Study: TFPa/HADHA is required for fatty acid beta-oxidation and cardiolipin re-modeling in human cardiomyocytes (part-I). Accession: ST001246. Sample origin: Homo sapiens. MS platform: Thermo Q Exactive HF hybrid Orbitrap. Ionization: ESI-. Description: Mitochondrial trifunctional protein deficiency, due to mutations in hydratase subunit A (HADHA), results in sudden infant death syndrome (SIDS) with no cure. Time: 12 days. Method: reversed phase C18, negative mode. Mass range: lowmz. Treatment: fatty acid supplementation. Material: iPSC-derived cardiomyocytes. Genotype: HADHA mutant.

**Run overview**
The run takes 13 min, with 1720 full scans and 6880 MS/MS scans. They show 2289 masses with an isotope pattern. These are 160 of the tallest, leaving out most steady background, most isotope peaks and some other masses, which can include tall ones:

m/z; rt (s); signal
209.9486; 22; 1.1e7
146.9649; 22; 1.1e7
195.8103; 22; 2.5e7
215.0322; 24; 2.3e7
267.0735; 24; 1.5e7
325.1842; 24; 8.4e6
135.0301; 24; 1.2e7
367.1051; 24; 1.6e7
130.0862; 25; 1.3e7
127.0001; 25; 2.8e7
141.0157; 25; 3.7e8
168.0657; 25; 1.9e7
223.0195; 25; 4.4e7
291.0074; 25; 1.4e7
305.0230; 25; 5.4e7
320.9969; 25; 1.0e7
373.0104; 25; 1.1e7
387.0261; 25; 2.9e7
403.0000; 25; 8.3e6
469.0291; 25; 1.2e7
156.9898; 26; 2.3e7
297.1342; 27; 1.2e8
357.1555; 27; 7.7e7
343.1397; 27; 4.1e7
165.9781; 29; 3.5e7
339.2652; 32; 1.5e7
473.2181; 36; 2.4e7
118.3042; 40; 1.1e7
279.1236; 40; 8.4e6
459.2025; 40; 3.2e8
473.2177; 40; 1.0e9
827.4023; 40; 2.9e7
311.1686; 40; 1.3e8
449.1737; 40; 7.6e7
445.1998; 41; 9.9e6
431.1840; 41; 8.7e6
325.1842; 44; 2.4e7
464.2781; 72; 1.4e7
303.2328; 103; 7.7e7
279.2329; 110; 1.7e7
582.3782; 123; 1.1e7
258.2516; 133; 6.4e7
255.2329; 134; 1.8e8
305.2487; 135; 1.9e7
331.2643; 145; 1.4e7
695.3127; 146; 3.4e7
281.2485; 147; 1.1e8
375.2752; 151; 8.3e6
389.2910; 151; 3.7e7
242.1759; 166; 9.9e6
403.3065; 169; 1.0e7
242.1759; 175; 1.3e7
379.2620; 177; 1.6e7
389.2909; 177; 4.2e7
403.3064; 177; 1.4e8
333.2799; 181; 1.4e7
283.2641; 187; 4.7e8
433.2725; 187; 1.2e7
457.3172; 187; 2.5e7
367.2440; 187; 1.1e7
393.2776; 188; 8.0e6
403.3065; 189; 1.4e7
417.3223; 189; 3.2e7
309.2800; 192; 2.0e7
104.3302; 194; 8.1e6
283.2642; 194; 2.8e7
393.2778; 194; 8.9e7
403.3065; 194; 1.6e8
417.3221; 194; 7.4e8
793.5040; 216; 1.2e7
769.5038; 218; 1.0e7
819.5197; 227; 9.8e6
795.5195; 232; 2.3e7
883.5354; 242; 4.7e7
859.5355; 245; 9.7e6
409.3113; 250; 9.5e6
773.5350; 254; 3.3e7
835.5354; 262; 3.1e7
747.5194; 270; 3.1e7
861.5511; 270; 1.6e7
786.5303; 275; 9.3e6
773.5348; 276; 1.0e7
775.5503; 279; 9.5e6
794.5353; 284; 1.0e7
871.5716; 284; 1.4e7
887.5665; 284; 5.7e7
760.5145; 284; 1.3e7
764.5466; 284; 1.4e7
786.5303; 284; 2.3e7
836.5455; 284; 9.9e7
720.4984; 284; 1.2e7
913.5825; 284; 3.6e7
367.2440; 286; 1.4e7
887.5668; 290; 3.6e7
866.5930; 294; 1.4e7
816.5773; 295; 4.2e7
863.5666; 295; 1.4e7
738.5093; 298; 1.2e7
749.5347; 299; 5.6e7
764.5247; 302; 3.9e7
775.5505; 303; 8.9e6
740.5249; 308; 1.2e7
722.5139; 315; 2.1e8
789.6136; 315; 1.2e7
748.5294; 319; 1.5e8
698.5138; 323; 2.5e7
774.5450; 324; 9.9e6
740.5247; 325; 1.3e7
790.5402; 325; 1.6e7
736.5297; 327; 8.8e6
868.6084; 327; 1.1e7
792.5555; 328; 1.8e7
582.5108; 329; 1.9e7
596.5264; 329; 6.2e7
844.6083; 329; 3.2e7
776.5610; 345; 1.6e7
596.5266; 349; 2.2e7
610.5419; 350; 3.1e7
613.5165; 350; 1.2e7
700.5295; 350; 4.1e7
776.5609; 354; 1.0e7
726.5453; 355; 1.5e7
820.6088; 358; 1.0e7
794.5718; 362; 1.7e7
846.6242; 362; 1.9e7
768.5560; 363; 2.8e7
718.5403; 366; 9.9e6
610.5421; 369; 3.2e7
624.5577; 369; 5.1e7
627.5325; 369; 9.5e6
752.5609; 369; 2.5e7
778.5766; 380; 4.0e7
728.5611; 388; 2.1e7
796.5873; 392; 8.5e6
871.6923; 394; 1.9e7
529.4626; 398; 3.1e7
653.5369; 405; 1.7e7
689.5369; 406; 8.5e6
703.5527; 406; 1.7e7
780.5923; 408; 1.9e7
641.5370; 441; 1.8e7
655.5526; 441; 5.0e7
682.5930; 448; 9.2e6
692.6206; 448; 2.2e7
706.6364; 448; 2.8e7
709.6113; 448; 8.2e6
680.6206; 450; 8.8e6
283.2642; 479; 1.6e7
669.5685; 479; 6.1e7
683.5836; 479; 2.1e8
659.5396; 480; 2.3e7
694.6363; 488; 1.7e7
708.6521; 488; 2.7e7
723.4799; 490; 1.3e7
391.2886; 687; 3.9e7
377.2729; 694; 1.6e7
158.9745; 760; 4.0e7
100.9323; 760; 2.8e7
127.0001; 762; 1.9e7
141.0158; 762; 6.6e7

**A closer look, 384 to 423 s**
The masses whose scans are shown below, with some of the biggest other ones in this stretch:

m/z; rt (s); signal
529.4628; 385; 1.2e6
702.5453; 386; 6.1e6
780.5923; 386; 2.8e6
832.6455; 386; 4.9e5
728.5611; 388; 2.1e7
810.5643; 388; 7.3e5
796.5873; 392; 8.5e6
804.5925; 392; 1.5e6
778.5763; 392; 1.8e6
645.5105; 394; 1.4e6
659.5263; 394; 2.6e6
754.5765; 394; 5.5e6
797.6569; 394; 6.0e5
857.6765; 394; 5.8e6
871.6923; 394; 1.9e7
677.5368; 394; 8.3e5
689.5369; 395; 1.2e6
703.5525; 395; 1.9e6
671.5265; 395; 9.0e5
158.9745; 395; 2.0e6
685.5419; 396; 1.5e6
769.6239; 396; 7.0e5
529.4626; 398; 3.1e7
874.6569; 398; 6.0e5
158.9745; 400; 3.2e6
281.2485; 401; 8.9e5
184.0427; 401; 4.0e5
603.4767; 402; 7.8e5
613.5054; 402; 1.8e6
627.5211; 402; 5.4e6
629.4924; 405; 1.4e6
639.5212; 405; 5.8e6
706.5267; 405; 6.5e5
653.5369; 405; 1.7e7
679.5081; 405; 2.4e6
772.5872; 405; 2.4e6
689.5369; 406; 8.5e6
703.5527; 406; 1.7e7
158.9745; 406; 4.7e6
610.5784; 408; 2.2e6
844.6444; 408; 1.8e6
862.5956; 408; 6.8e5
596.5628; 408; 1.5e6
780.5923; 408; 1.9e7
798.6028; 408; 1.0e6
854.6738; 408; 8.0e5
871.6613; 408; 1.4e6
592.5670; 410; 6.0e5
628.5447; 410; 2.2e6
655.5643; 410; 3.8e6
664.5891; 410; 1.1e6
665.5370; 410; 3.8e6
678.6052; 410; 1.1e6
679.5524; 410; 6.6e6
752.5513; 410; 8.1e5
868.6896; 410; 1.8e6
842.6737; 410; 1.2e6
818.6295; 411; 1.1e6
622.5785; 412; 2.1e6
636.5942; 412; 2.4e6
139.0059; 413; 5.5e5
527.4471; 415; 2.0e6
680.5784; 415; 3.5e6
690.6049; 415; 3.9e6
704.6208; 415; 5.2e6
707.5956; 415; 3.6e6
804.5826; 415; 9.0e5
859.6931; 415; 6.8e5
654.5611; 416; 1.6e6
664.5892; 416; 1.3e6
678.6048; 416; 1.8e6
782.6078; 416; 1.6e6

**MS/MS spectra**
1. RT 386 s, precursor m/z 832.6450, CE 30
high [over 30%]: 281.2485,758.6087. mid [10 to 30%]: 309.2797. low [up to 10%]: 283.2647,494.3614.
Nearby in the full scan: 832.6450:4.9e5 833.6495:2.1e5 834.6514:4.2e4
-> Ion C46H91NO9P-, likely [M+CH3COO]- of C44H88NO7P; structure open. (p = 0.93). Likely class: Glycerophospholipids.
Peak assignments: 758.6087 = C43H85NO7P- (C3H6O2 lost); 494.3614 = C25H53NO6P-; 309.2797 = C20H37O2-; 283.2647 = C18H35O2-; 281.2485 = C18H33O2-

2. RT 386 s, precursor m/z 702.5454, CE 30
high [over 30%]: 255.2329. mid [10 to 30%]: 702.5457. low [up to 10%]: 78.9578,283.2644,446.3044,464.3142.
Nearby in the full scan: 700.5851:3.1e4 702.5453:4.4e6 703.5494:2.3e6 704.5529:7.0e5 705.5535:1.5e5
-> The ion is C39H77NO7P-. (p = 0.99). Likely class: Glycerophospholipids.
Peak assignments: 702.5457 = C39H77NO7P- (precursor); 464.3142 = C23H47NO6P-; 283.2644 = C18H35O2-; 255.2329 = C16H31O2-

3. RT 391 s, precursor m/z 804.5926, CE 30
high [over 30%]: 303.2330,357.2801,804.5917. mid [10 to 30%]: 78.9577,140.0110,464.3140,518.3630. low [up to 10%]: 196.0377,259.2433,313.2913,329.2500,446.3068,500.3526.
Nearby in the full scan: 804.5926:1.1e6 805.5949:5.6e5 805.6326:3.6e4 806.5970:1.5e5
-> Ion C47H83NO7P-, likely [M-H]- of C47H84NO7P; structure open. (p = 0.99). Likely class: Glycerophospholipids.
Peak assignments: 804.5917 = C47H83NO7P- (precursor); 464.3140 = C23H47NO6P-; 357.2801 = C24H37O2-; 303.2330 = C20H31O2-; 259.2433 = C19H31-; 196.0377 = C5H11NO5P-; 140.0110 = C2H7NO4P-

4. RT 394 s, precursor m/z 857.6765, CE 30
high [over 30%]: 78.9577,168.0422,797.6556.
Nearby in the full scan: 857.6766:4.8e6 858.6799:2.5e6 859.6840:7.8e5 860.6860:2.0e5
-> Level 3: SM 42:2;O2 | C47H93N2O6P | [M+HCOO]-.
Peak assignments: 797.6556 = C46H90N2O6P- (C2H4O2 lost); 168.0422 = C4H11NO4P-

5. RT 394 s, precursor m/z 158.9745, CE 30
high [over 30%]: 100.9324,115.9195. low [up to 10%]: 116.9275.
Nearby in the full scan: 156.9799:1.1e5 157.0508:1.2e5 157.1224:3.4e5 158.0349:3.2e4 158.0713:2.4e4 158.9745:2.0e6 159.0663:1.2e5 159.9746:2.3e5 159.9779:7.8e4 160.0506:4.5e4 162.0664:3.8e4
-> Reads as inorganic or metal-containing ion. (p = 0.80)

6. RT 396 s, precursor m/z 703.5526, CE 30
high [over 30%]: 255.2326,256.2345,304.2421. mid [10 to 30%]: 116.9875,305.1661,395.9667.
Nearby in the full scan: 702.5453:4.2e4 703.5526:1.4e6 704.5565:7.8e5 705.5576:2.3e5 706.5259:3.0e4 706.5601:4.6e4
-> Tentative composition C43H75O7-. This scan alone may not settle the call.

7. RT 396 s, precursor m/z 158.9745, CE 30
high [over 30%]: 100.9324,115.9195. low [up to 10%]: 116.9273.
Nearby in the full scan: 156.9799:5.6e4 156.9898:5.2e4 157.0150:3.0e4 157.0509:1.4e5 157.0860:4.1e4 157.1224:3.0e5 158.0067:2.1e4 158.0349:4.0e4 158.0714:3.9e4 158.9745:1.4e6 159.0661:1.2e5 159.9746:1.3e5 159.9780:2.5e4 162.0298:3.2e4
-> Reads as inorganic or metal-containing ion. (p = 0.80)

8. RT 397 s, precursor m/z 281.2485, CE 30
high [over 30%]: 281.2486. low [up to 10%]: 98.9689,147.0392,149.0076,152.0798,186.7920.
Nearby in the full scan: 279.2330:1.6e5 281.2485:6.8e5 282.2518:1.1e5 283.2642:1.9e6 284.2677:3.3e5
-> The ion is C18H33O2-. May be an in-source fragment.

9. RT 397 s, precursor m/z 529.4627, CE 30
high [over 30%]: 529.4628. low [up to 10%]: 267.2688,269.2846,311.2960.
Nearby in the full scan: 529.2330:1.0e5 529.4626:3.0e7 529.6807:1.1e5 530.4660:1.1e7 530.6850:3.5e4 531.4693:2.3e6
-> Tentative composition C35H61O3-. (p = 0.73). Likely class: Fatty Acyls.
Peak assignments: 529.4628 = C35H61O3- (precursor); 311.2960 = C20H39O2-; 269.2846 = C18H37O-; 267.2688 = C18H35O-

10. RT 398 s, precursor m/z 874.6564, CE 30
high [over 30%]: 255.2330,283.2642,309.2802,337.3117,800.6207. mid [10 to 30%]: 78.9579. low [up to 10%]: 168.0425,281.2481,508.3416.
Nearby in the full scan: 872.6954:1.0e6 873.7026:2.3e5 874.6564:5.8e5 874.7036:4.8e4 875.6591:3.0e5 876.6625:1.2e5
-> Lipid: PC 38:1 (C46H90NO8P, [M+CH3COO]-).
Peak assignments: 337.3117 = C22H41O2-; 309.2802 = C20H37O2-; 283.2642 = C18H35O2-; 281.2481 = C18H33O2-; 255.2330 = C16H31O2-; 168.0425 = C4H11NO4P-

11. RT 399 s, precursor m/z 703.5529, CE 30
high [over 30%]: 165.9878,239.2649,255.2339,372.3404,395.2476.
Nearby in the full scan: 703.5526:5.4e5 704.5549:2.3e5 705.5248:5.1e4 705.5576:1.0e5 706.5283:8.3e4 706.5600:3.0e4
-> Tentative composition C43H75O7-. This scan alone may not settle the call.

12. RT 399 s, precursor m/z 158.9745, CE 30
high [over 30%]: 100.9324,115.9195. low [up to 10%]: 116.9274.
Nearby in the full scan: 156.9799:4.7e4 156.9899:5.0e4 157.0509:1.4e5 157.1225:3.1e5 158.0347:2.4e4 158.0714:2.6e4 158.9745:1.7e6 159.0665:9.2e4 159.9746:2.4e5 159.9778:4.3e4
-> Reads as inorganic or metal-containing ion. (p = 0.80)

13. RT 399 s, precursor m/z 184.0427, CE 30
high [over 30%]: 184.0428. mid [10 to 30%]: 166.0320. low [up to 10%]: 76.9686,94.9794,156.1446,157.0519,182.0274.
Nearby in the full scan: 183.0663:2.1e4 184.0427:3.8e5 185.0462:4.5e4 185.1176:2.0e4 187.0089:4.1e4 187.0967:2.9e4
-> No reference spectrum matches. No confident formula. Precursor loses H2O to 166.0320.

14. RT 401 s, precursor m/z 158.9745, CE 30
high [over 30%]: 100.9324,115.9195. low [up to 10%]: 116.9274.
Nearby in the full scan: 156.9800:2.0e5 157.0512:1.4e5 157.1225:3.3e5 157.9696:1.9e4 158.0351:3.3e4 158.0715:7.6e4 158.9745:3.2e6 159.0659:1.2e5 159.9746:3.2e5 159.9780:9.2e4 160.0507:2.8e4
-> Reads as inorganic or metal-containing ion. (p = 0.80)

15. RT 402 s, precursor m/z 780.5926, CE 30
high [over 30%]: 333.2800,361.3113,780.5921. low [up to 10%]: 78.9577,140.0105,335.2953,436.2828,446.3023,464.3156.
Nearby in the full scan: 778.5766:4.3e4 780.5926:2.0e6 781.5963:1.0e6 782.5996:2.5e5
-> Tentatively the lipid PE O-40:4 (C45H84NO7P, [M-H]-). (p = 0.52).
Peak assignments: 780.5921 = C45H83NO7P- (precursor); 464.3156 = C23H47NO6P-; 436.2828 = C21H43NO6P-; 361.3113 = C24H41O2-; 335.2953 = C22H39O2-; 333.2800 = C22H37O2-

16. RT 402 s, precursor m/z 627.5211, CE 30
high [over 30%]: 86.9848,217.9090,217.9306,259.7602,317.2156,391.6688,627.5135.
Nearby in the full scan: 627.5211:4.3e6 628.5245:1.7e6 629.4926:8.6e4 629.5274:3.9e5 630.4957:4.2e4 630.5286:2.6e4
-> Reads as inorganic or metal-containing ion. (p = 0.65)

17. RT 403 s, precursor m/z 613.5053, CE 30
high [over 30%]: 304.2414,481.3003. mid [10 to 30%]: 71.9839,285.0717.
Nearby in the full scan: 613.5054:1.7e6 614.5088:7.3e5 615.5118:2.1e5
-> Tentative composition C36H69O7-. Much of the strong signal is not assigned to this ion.

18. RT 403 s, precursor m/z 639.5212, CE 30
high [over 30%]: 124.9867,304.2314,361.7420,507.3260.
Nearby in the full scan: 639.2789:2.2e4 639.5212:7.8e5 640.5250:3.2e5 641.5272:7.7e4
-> Reads as inorganic or metal-containing ion. This scan alone may not settle the call. (p = 0.78)

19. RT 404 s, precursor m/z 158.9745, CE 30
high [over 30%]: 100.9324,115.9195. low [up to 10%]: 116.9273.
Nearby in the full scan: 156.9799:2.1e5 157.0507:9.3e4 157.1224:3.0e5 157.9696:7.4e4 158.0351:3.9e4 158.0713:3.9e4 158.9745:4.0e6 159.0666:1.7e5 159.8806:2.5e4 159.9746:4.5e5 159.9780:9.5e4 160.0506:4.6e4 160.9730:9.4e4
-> Reads as inorganic or metal-containing ion. (p = 0.80)

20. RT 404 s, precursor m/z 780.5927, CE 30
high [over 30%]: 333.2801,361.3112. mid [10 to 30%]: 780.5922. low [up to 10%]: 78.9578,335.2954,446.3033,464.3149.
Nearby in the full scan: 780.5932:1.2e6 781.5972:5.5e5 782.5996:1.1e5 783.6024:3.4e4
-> Tentatively the lipid PE O-40:4 (C45H84NO7P, [M-H]-). (p = 0.52).
Peak assignments: 780.5922 = C45H83NO7P- (precursor); 464.3149 = C23H47NO6P-; 361.3112 = C24H41O2-; 333.2801 = C22H37O2-

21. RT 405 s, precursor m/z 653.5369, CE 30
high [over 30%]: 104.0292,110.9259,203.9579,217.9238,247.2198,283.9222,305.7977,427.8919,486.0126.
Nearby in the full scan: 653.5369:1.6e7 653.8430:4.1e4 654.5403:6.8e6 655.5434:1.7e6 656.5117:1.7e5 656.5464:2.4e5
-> Reads as inorganic or metal-containing ion. (p = 0.65)

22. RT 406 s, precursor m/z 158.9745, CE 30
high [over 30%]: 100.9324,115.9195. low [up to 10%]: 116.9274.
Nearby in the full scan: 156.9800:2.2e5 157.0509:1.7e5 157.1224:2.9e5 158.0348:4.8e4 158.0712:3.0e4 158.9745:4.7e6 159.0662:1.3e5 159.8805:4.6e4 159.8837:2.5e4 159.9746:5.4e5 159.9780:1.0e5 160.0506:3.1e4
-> Reads as inorganic or metal-containing ion. (p = 0.80)

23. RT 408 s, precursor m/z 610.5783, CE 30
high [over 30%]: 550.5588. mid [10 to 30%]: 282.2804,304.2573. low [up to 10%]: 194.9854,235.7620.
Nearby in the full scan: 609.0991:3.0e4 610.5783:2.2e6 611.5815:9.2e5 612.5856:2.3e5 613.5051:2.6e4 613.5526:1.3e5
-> The ion is C38H76NO4-.

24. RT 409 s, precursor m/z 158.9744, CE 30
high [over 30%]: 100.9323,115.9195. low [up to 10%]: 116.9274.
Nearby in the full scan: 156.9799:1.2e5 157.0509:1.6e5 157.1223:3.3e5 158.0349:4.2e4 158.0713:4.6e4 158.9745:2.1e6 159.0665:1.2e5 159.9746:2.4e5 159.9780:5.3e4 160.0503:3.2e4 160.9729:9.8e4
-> Reads as inorganic or metal-containing ion. (p = 0.80)

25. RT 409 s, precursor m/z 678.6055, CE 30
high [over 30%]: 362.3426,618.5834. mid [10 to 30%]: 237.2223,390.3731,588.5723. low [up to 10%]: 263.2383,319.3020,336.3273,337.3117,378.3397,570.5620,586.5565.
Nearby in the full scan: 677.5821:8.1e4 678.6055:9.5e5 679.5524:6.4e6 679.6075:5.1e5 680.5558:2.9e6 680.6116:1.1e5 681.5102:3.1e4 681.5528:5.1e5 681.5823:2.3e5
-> Tentatively the lipid Cer 40:2;O2 (C40H77NO3, [M+CH3COO]-). (p = 0.59).
Peak assignments: 618.5834 = C40H76NO3- (C2H4O2 lost); 588.5723 = C39H74NO2- (C3H6O3 lost); 586.5565 = C39H72NO2- (C3H8O3 lost); 570.5620 = C39H72NO-; 390.3731 = C26H48NO-; 362.3426 = C24H44NO-; 337.3117 = C22H41O2-; 336.3273 = C22H42NO-; 263.2383 = C18H31O-; 237.2223 = C16H29O-

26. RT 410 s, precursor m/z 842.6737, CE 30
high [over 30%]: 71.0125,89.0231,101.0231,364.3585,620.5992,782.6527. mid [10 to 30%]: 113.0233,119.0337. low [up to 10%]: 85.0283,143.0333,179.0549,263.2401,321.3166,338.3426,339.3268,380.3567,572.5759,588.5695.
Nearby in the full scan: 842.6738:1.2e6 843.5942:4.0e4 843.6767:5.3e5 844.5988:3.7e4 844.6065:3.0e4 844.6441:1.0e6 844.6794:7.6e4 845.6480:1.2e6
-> Ion C48H92NO10-, likely [M+CH3COO]- of C46H89NO8; structure open. (p = 0.99). Likely class: Sphingolipids.
Peak assignments: 782.6527 = C46H88NO8- (C2H4O2 lost); 620.5992 = C40H78NO3-; 364.3585 = C24H46NO-; 339.3268 = C22H43O2-; 338.3426 = C22H44NO-

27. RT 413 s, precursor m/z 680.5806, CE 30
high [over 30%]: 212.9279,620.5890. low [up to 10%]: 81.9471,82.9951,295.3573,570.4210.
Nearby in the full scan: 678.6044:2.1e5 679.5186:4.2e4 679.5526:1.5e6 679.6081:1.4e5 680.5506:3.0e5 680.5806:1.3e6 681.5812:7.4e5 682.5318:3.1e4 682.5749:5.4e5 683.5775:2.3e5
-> Reads as inorganic or metal-containing ion. (p = 0.65)

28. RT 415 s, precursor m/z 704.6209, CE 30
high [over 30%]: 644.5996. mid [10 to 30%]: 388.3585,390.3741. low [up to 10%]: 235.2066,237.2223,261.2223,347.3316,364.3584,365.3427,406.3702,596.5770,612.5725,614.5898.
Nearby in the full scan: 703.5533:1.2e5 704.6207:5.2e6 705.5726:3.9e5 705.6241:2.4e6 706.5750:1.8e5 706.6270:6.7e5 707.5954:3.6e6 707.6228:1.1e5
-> The ion is C44H82NO5-. (p = 1.00). Likely class: Sphingolipids.
Peak assignments: 644.5996 = C42H78NO3- (C2H4O2 lost); 614.5898 = C41H76NO2- (C3H6O3 lost); 612.5725 = C41H74NO2- (C3H8O3 lost); 596.5770 = C41H74NO-; 390.3741 = C26H48NO-; 388.3585 = C26H46NO-; 365.3427 = C24H45O2-; 364.3584 = C24H46NO-; 347.3316 = C24H43O-; 261.2223 = C18H29O-; 235.2066 = C16H27O-

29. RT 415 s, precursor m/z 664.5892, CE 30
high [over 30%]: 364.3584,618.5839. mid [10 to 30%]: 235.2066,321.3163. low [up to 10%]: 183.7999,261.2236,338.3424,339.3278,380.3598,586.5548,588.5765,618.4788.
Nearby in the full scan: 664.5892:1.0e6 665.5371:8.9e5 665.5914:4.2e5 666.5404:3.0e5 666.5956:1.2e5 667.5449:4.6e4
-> The ion is C41H78NO5-. (p = 1.00). Likely class: Fatty Acyls.
Peak assignments: 618.5839 = C40H76NO3- (CH2O2 lost); 364.3584 = C24H46NO-; 338.3424 = C22H44NO-; 321.3163 = C22H41O-; 235.2066 = C16H27O-

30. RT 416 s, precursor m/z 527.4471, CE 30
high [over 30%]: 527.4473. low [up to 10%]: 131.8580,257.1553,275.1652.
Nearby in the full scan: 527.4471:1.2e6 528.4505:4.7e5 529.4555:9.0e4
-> Ion C35H59O3-, likely [M-H]- of C35H60O3; structure open. (p = 0.94).
Peak assignments: 527.4473 = C35H59O3- (precursor); 275.1652 = C17H23O3-; 257.1553 = C17H21O2-
Candidates for C35H60O3 [M-H]-, with the chance of each: CCCCCCCCCCCCCCCCCCOC(=O)C=Cc1cc(C(C)(C)C)c(O)c(C(C)(C)C)c1 45%; CCCCCCCCCCCCCCCCCCOC(=O)C=Cc1cc(C(C)(C)C)cc(C(C)(C)C)c1O 8%; octadecyl 2-(3,5-ditert-butyl-2-hydroxyphenyl)prop-2-enoate, C=C(C(=O)OCCCCCCCCCCCCCCCCCC)c1cc(C(C)(C)C)cc(C(C)(C)C)c1O 4%; other 43%

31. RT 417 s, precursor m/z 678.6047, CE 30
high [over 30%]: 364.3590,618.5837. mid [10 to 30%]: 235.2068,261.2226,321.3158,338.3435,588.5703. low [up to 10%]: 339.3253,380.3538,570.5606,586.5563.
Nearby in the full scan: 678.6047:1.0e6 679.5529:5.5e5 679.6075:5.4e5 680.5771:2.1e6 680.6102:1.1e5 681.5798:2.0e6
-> Appears at about the same time as scan 29, and together they fit one molecule, C40H77NO3, as [M+HCOO]- there and [M+CH3COO]- here. Tentatively the lipid Cer 40:2;O2 (C40H77NO3, [M+CH3COO]-). (p = 0.67).
Peak assignments: 618.5837 = C40H76NO3- (C2H4O2 lost); 586.5563 = C39H72NO2- (C3H8O3 lost); 570.5606 = C39H72NO-; 380.3538 = C24H46NO2-; 364.3590 = C24H46NO-; 338.3435 = C22H44NO-; 321.3158 = C22H41O-; 261.2226 = C18H29O-; 235.2068 = C16H27O-

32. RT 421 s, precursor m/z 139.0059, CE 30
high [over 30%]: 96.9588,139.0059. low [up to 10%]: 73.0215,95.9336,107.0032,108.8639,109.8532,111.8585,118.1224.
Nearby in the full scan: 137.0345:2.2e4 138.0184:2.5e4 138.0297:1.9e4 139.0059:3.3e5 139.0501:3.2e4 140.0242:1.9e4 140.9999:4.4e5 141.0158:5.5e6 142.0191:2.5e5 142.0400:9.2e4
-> Reads as inorganic or metal-containing ion. (p = 0.65)

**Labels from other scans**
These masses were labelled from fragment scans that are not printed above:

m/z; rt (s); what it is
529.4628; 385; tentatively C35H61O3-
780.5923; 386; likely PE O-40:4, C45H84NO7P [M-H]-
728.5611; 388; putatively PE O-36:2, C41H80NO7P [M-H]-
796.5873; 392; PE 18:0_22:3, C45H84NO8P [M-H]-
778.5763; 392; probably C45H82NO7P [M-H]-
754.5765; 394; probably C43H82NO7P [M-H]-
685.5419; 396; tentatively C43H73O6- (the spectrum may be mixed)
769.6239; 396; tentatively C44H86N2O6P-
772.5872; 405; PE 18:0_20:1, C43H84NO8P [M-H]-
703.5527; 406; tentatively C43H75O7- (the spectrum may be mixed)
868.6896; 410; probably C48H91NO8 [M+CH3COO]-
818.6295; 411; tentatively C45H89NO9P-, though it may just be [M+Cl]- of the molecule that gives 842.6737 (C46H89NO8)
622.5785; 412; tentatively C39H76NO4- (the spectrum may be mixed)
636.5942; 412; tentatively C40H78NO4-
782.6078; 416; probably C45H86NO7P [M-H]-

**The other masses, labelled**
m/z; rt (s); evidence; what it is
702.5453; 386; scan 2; C39H77NO7P-
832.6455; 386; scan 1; probably C44H88NO7P [M+CH3COO]-
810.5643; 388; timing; probably [M-H+CH3COONa]- of the molecule that gives 728.5611 (putatively PE O-36:2)
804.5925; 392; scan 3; probably C47H84NO7P [M-H]-
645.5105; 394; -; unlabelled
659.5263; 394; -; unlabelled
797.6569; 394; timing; probably an in-source fragment of the molecule that gives 857.6765 (SM 42:2;O2)
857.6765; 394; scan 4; SM 42:2;O2, C47H93N2O6P [M+HCOO]-
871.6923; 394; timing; probably [M+CH3COO]- of the molecule that gives 857.6765 (SM 42:2;O2)
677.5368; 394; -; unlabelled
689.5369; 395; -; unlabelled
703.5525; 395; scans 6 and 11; tentatively C43H75O7-
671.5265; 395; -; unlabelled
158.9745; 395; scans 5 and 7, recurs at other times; probably an inorganic or metal-containing ion (perhaps background, or a peak's tail)
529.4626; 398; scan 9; tentatively C35H61O3-
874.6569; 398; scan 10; PC 38:1, C46H90NO8P [M+CH3COO]-
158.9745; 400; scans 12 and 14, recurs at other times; probably an inorganic or metal-containing ion (perhaps background, or a peak's tail)
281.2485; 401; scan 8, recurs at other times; probably C18H33O2- (perhaps background, or a peak's tail)
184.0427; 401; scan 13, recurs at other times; unlabelled (perhaps background, or a peak's tail)
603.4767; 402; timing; probably [M+Cl]- of the molecule that gives 613.5054 (tentatively C35H68O5)
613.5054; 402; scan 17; tentatively C36H69O7- (the spectrum may be mixed), which with 627.5211 and 603.4767 fits [M+HCOO]- of C35H68O5
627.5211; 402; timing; probably [M+CH3COO]- of the molecule that gives 613.5054 (tentatively C35H68O5)
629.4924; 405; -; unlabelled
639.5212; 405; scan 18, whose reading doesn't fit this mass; unlabelled
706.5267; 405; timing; probably [M+NO3]- of the molecule that gives 703.5527 (tentatively C41H72O5)
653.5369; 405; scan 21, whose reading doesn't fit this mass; unlabelled
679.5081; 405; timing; probably [M+Cl]- of the molecule that gives 703.5527 (tentatively C41H72O5)
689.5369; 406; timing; probably [M+HCOO]- of the molecule that gives 703.5527 (tentatively C41H72O5)
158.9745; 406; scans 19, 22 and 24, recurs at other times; probably an inorganic or metal-containing ion (perhaps background, or a peak's tail)
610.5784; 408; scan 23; probably C38H76NO4-
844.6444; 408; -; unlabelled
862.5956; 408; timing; probably [M-H+CH3COONa]- of the molecule that gives 780.5923 (tentatively PE O-40:4)
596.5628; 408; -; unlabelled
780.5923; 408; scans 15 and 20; tentatively PE O-40:4, C45H84NO7P [M-H]-
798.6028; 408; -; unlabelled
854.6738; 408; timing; probably [M+HCOO]- of the molecule that gives 868.6896 (C48H91NO8)
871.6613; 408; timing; probably [M+NO3]- of the molecule that gives 868.6896 (C48H91NO8)
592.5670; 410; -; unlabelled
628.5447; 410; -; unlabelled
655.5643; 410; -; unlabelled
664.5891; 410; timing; probably [M+HCOO]- of the molecule that gives 678.6052 (tentatively Cer 40:2;O2)
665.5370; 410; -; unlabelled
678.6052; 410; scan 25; tentatively Cer 40:2;O2, C40H77NO3 [M+CH3COO]-
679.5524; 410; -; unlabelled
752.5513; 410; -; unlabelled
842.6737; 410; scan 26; probably C46H89NO8 [M+CH3COO]-
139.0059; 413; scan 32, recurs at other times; probably an inorganic or metal-containing ion (perhaps background, or a peak's tail)
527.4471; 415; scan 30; probably C35H60O3 [M-H]-
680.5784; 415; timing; probably [M+Cl]- of the molecule that gives 704.6208 (C42H79NO3)
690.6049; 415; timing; probably [M+HCOO]- of the molecule that gives 704.6208 (C42H79NO3)
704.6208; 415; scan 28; C44H82NO5-, which with 690.6049, 680.5784 and 707.5956 fits [M+CH3COO]- of C42H79NO3
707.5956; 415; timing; probably [M+NO3]- of the molecule that gives 704.6208 (C42H79NO3)
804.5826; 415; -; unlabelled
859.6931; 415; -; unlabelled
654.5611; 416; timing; probably [M+Cl]- of the molecule that gives 678.6048 (tentatively Cer 40:2;O2)
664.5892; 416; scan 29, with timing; probably [M+HCOO]- of the molecule that gives 678.6048 (tentatively Cer 40:2;O2)
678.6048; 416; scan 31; tentatively Cer 40:2;O2, C40H77NO3 [M+CH3COO]-

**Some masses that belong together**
- At 388 s, 2 masses probably come from one molecule, putatively PE O-36:2 (C41H80NO7P): 728.5611 [M-H]- and 810.5643 [M-H+CH3COONa]-.
- At 394 s, 3 masses probably come from one molecule, SM 42:2;O2 (C47H93N2O6P): 857.6765 [M+HCOO]-, 871.6923 [M+CH3COO]- and 797.6569 fragment.
- At 402 s, 3 masses probably come from one molecule, C35H68O5: 613.5054 [M+HCOO]-, 627.5211 [M+CH3COO]- and 603.4767 [M+Cl]-.
- At 406 s, 4 masses probably come from one molecule, C41H72O5: 703.5527 [M+CH3COO]-, 689.5369 [M+HCOO]-, 679.5081 [M+Cl]- and 706.5267 [M+NO3]-.
- At 408 s, 2 masses probably come from one molecule, tentatively PE O-40:4 (C45H84NO7P): 780.5923 [M-H]- and 862.5956 [M-H+CH3COONa]-.
- At 410 s, 2 masses probably come from one molecule, tentatively Cer 40:2;O2 (C40H77NO3): 678.6052 [M+CH3COO]- and 664.5891 [M+HCOO]-.
- At 410 s, 3 masses probably come from one molecule, C48H91NO8: 868.6896 [M+CH3COO]-, 854.6738 [M+HCOO]- and 871.6613 [M+NO3]-.
- At 415 s, 4 masses probably come from one molecule, C42H79NO3: 704.6208 [M+CH3COO]-, 690.6049 [M+HCOO]-, 680.5784 [M+Cl]- and 707.5956 [M+NO3]-.
- At 416 s, 3 masses probably come from one molecule, tentatively Cer 40:2;O2 (C40H77NO3): 678.6048 [M+CH3COO]-, 664.5892 [M+HCOO]- and 654.5611 [M+Cl]-.